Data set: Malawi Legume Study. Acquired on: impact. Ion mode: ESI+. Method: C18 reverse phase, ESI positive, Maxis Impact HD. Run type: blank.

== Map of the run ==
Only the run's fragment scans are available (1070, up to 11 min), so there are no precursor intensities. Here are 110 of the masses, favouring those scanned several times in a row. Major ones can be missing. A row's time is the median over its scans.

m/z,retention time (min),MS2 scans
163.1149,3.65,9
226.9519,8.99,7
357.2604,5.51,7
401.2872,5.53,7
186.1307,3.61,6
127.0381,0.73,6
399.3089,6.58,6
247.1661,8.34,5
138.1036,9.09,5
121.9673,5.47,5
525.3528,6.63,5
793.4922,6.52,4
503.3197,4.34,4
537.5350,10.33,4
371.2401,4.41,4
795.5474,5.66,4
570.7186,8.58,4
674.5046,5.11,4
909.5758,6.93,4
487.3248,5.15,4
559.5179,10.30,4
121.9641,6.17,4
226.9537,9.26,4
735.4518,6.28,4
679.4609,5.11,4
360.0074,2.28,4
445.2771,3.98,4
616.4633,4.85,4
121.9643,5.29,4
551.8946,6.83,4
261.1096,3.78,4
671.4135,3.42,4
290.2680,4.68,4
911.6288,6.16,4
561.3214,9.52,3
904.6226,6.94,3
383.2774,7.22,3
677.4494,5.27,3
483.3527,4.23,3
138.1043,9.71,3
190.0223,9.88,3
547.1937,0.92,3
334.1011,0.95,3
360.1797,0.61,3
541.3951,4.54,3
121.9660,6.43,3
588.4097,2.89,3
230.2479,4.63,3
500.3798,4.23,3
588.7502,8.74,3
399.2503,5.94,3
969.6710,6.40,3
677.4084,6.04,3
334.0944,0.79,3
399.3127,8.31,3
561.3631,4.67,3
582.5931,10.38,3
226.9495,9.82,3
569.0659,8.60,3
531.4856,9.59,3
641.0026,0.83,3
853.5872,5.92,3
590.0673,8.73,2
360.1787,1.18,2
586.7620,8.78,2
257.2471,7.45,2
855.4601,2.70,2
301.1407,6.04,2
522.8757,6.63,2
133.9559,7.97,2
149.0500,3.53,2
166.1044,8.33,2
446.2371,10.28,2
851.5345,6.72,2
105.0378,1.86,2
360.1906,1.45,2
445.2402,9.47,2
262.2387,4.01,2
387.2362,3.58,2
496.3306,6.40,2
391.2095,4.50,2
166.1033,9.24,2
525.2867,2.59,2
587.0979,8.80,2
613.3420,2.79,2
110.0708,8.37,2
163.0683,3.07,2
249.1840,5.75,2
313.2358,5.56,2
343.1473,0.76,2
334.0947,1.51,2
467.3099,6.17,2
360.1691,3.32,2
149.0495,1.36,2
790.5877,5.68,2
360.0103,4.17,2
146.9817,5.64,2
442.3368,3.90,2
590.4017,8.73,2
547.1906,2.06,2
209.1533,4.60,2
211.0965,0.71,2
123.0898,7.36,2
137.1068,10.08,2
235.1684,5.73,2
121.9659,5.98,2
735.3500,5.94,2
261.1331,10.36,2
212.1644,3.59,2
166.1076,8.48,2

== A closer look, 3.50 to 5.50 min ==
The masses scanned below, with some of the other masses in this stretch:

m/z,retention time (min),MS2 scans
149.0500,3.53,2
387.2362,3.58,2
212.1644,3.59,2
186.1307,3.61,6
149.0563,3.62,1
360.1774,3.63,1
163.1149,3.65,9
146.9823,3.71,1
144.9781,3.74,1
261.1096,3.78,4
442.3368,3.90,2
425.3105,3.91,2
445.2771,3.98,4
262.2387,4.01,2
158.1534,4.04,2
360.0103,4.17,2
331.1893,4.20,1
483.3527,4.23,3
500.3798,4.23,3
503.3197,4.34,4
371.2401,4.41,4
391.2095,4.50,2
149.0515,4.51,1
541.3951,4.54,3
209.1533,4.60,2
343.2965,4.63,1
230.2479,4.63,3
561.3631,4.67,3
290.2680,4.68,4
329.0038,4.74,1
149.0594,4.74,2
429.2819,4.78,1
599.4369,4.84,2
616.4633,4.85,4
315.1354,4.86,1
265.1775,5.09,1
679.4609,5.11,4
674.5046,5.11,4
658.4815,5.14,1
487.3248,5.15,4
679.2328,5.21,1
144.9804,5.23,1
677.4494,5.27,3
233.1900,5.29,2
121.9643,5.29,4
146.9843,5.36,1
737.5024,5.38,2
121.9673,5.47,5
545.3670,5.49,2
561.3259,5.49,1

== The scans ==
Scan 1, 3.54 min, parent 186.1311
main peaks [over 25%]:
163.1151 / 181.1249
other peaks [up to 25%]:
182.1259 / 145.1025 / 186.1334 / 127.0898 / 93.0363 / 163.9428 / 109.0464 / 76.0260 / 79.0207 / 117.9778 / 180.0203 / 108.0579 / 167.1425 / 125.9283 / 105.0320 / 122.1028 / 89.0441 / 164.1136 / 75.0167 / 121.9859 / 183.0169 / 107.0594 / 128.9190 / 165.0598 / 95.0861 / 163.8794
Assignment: Small ions: 95.0861 C7H11+. No confident formula. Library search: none.

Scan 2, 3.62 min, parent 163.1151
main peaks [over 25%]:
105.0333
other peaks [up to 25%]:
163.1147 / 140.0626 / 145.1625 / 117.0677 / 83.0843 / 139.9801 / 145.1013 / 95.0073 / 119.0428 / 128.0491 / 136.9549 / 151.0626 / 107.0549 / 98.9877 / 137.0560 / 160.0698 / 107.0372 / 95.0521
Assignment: No confident formula. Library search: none.

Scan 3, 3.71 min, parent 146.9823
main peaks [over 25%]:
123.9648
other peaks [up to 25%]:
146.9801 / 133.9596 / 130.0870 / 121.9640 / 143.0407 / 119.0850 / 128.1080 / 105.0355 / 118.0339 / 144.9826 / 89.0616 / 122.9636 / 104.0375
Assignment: Reads as inorganic or metal-containing ion.

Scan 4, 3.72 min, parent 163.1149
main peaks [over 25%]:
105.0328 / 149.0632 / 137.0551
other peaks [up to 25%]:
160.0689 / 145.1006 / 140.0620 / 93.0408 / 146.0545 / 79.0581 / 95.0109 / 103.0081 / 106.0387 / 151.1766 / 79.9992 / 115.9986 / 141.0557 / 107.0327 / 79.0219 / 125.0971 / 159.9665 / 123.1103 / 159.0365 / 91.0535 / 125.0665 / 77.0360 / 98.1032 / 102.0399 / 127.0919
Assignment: Best ion formula, uncertain: C8H19OS+. The call may need more than this one scan. Much of the strong signal is not assigned to this ion.

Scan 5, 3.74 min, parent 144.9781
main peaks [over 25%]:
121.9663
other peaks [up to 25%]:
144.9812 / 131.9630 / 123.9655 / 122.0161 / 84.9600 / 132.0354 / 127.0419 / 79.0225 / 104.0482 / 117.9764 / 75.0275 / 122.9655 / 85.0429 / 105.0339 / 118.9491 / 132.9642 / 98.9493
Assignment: Reads as inorganic or metal-containing ion.

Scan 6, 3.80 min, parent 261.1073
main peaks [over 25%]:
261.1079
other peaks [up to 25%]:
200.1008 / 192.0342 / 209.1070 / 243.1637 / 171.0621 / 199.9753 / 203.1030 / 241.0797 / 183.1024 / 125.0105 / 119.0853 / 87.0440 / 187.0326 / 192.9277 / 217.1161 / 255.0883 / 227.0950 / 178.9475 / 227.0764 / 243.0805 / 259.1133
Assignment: Neutral losses: CO2 to 217.1161. Small ions: 119.0853 C9H11+, 87.0440 C4H7O2+. No confident formula. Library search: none.

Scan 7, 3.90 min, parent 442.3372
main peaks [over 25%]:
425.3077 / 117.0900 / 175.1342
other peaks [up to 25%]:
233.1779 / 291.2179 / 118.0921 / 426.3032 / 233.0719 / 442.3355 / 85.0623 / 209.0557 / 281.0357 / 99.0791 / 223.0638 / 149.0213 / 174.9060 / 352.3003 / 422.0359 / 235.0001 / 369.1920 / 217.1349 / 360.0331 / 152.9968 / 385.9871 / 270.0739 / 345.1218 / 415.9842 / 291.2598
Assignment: Best ion formula, uncertain: C21H48NO8+.
Assigned peaks:
- 442.3355 precursor
- 426.3032 C20H44NO8+ (loss of CH4)
- 425.3077 C21H45O8+ (loss of NH3)
- 175.1342 C9H19O3+
- 117.0900 C6H13O2+

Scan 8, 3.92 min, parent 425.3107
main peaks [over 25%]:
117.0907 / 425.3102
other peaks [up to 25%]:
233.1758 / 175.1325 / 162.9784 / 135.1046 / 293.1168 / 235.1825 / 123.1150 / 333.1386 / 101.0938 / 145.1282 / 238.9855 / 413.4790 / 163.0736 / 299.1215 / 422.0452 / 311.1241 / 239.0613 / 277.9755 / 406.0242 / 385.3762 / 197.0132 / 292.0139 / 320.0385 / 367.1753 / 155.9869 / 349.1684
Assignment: [M+H]+ of C21H44O8, probably PPG (7), CC(O)COC(C)COC(C)COC(C)COC(C)COC(C)COC(C)CO.
Assigned peaks:
- 425.3102 precursor
- 233.1758 C12H25O4+
- 175.1325 C9H19O3+
- 117.0907 C6H13O2+
Ranked candidates for C21H44O8 [M+H]+:
- 0.76 PPG (7), CC(O)COC(C)COC(C)COC(C)COC(C)COC(C)COC(C)CO
- 0.24 something else

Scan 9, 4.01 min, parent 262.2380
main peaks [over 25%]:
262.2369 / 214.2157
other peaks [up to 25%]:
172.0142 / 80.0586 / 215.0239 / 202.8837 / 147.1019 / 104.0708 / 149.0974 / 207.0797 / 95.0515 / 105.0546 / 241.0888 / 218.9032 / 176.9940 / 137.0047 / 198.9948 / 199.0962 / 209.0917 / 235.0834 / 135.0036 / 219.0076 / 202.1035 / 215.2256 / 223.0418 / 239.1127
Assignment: Best ion formula, uncertain: C14H32NO3+.

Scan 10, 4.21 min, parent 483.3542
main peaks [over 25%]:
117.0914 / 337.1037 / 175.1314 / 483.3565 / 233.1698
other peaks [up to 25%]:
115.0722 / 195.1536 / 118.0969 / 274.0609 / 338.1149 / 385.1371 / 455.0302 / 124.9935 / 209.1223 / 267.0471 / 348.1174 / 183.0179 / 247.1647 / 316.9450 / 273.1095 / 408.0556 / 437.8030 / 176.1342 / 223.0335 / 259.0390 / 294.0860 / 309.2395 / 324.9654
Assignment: Tentatively PPG (8), CC(O)COC(C)COC(C)COC(C)COC(C)COC(C)COC(C)COC(C)CO (C24H50O9, [M+H]+).

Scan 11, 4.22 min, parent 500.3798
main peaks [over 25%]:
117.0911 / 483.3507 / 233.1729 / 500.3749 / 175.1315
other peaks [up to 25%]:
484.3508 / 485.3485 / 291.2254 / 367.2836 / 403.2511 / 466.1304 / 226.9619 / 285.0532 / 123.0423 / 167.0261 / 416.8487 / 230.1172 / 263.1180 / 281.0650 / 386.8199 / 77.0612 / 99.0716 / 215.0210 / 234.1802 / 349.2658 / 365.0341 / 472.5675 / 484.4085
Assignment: Appears at about the same time as scan 10, and together they fit one molecule, C24H50O9, as [M+H]+ there and [M+NH4]+ here. So this ion is probably C24H54NO9+.
Assigned peaks:
- 500.3749 precursor
- 484.3508 C23H50NO9+ (loss of CH4)
- 483.3507 C24H51O9+ (loss of NH3)
- 367.2836 C22H39O4+
- 175.1315 C9H19O3+
- 117.0911 C6H13O2+

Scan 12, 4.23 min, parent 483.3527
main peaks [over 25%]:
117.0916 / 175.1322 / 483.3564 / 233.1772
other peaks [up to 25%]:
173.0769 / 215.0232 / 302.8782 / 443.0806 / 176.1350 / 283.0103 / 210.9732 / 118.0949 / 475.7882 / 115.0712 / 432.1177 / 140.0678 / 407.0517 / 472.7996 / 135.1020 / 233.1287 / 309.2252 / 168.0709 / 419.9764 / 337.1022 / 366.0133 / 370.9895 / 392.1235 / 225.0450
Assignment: [M+H]+ of C24H50O9, probably PPG (8), CC(O)COC(C)COC(C)COC(C)COC(C)COC(C)COC(C)COC(C)CO.
Assigned peaks:
- 483.3564 precursor
- 309.2252 C15H33O6+
- 175.1322 C9H19O3+
- 135.1020 C6H15O3+
- 117.0916 C6H13O2+
Ranked candidates for C24H50O9 [M+H]+:
- 0.83 PPG (8), CC(O)COC(C)COC(C)COC(C)COC(C)COC(C)COC(C)COC(C)CO
- 0.04 CC(O)COC(C)COC(C)COC(C)COCC(C)OCC(C)OCC(C)OCC(C)O
- 0.13 something else

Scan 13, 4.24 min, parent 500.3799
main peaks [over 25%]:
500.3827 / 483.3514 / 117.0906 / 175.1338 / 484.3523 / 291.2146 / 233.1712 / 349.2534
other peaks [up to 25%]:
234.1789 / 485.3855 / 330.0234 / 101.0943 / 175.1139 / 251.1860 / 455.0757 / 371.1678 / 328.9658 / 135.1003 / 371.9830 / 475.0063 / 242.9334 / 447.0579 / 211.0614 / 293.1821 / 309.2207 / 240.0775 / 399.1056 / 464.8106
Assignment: Appears at about the same time as scan 12, and together they fit one molecule, C24H50O9, as [M+H]+ there and [M+NH4]+ here. [M+NH4]+ of C24H50O9; a weak lead is PPG (8), CC(O)COC(C)COC(C)COC(C)COC(C)COC(C)COC(C)COC(C)CO or something close to it.

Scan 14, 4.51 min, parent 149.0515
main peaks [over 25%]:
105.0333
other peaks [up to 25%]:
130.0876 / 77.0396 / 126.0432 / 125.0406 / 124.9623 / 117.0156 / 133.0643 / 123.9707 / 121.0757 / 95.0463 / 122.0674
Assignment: No confident formula. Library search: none.

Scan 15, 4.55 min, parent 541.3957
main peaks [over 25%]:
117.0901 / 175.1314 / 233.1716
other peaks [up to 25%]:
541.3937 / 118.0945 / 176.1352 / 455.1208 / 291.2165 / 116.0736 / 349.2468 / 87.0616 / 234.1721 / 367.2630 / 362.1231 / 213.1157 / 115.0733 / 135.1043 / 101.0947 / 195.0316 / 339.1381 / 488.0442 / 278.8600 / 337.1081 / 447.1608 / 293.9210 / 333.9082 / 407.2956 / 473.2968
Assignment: Ion formula C27H57O10+; adduct and structure open. This scan alone may not settle the call.

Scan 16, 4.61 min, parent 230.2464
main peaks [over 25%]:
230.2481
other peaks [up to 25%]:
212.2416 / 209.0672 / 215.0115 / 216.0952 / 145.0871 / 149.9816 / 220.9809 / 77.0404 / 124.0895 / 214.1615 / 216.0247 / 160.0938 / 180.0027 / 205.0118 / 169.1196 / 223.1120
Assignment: Best ion formula, uncertain: C14H32NO+. This scan alone may not settle the call.

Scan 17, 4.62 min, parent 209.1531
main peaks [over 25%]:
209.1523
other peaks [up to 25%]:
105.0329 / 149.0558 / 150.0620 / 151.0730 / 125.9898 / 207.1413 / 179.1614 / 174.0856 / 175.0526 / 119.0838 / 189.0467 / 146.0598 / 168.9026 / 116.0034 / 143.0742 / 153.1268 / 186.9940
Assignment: Best ion formula, uncertain: C13H21O2+. This scan alone may not settle the call.

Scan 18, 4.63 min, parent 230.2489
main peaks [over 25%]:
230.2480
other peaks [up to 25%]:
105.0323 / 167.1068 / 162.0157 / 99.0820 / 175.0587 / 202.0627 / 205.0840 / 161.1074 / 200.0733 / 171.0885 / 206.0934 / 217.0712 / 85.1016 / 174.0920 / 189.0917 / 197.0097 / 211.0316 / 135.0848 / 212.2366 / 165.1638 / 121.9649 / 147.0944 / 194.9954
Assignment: Best ion formula, uncertain: C14H32NO+. This scan alone may not settle the call.

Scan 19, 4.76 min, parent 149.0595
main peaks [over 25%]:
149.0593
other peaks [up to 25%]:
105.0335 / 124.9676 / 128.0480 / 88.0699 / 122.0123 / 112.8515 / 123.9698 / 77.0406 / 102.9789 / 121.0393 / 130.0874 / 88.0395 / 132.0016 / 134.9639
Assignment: Ion C9H9O2+, likely [M+H]+ of C9H8O2; structure open.
Assigned peaks:
- 149.0593 precursor
- 105.0335 C7H5O+ (loss of C2H4O)
Ranked candidates for C9H8O2 [M+H]+:
- 0.43 Cinnamic acid, O=C(O)C=Cc1ccccc1
- 0.08 Vinyl benzoate, C=COC(=O)c1ccccc1
- 0.49 something else

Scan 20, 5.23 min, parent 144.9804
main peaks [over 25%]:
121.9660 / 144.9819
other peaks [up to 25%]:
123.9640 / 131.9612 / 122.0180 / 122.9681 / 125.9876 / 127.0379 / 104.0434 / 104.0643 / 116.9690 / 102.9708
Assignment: Reads as inorganic or metal-containing ion.

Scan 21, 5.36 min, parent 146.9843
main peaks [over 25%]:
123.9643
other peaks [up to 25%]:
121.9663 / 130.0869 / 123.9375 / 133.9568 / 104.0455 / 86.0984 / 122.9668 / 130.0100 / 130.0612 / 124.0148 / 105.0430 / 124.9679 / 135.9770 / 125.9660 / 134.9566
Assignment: Reads as inorganic or metal-containing ion.

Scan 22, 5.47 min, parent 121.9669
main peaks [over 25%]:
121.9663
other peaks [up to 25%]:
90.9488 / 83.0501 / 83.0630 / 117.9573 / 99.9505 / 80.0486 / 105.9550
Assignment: Reads as inorganic or metal-containing ion. This scan alone may not settle the call.

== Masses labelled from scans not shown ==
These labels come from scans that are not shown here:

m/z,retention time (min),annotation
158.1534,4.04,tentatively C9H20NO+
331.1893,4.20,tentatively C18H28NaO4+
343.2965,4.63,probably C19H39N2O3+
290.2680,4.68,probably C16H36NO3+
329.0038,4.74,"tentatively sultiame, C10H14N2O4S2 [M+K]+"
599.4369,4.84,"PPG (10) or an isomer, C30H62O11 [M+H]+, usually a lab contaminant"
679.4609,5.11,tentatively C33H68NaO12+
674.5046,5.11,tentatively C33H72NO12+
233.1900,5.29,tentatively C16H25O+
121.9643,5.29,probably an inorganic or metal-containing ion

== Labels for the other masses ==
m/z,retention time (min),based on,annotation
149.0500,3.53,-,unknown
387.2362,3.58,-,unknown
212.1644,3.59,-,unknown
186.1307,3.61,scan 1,unknown
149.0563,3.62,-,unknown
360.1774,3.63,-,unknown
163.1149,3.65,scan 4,tentatively C8H19OS+ (the spectrum may be mixed)
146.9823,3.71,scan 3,probably an inorganic or metal-containing ion
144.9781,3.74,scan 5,probably an inorganic or metal-containing ion
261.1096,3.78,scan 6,unknown
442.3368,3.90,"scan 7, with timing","probably [M+NH4]+ of the molecule that gives 425.3105 (likely PPG (7)), usually a lab contaminant"
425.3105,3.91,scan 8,"likely PPG (7), C21H44O8 [M+H]+, usually a lab contaminant"
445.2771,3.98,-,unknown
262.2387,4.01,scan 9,tentatively C14H32NO3+
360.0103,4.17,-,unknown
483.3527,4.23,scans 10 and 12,"likely PPG (8), C24H50O9 [M+H]+, usually a lab contaminant"
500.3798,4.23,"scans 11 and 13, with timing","probably [M+NH4]+ of the molecule that gives 483.3527 (likely PPG (8)), usually a lab contaminant"
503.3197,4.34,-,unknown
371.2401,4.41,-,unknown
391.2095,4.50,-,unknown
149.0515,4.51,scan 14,unknown
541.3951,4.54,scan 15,probably C27H57O10+
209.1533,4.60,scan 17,tentatively C13H21O2+
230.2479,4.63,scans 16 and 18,tentatively C14H32NO+
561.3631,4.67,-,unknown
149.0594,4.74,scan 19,probably C9H8O2 [M+H]+
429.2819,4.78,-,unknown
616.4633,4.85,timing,"probably [M+NH4]+ of the molecule that gives 599.4369 (PPG (10) or an isomer), usually a lab contaminant"
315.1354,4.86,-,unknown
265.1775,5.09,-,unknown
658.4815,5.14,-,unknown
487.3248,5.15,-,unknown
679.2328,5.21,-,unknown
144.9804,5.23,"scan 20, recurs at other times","probably an inorganic or metal-containing ion (perhaps background, or a peak's tail)"
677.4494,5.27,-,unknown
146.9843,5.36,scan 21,probably an inorganic or metal-containing ion
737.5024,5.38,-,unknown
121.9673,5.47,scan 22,probably an inorganic or metal-containing ion
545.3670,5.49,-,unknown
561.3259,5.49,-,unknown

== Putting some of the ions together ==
- At 3.91 min, 2 masses probably come from one molecule, likely PPG (7) (C21H44O8), usually a lab contaminant: 425.3105 [M+H]+ and 442.3368 [M+NH4]+.
- At 4.23 min, 2 masses probably come from one molecule, likely PPG (8) (C24H50O9), usually a lab contaminant: 483.3527 [M+H]+ and 500.3798 [M+NH4]+.
- At 4.84 min, 2 masses probably come from one molecule, PPG (10) or an isomer (C30H62O11), usually a lab contaminant: 599.4369 [M+H]+ and 616.4633 [M+NH4]+.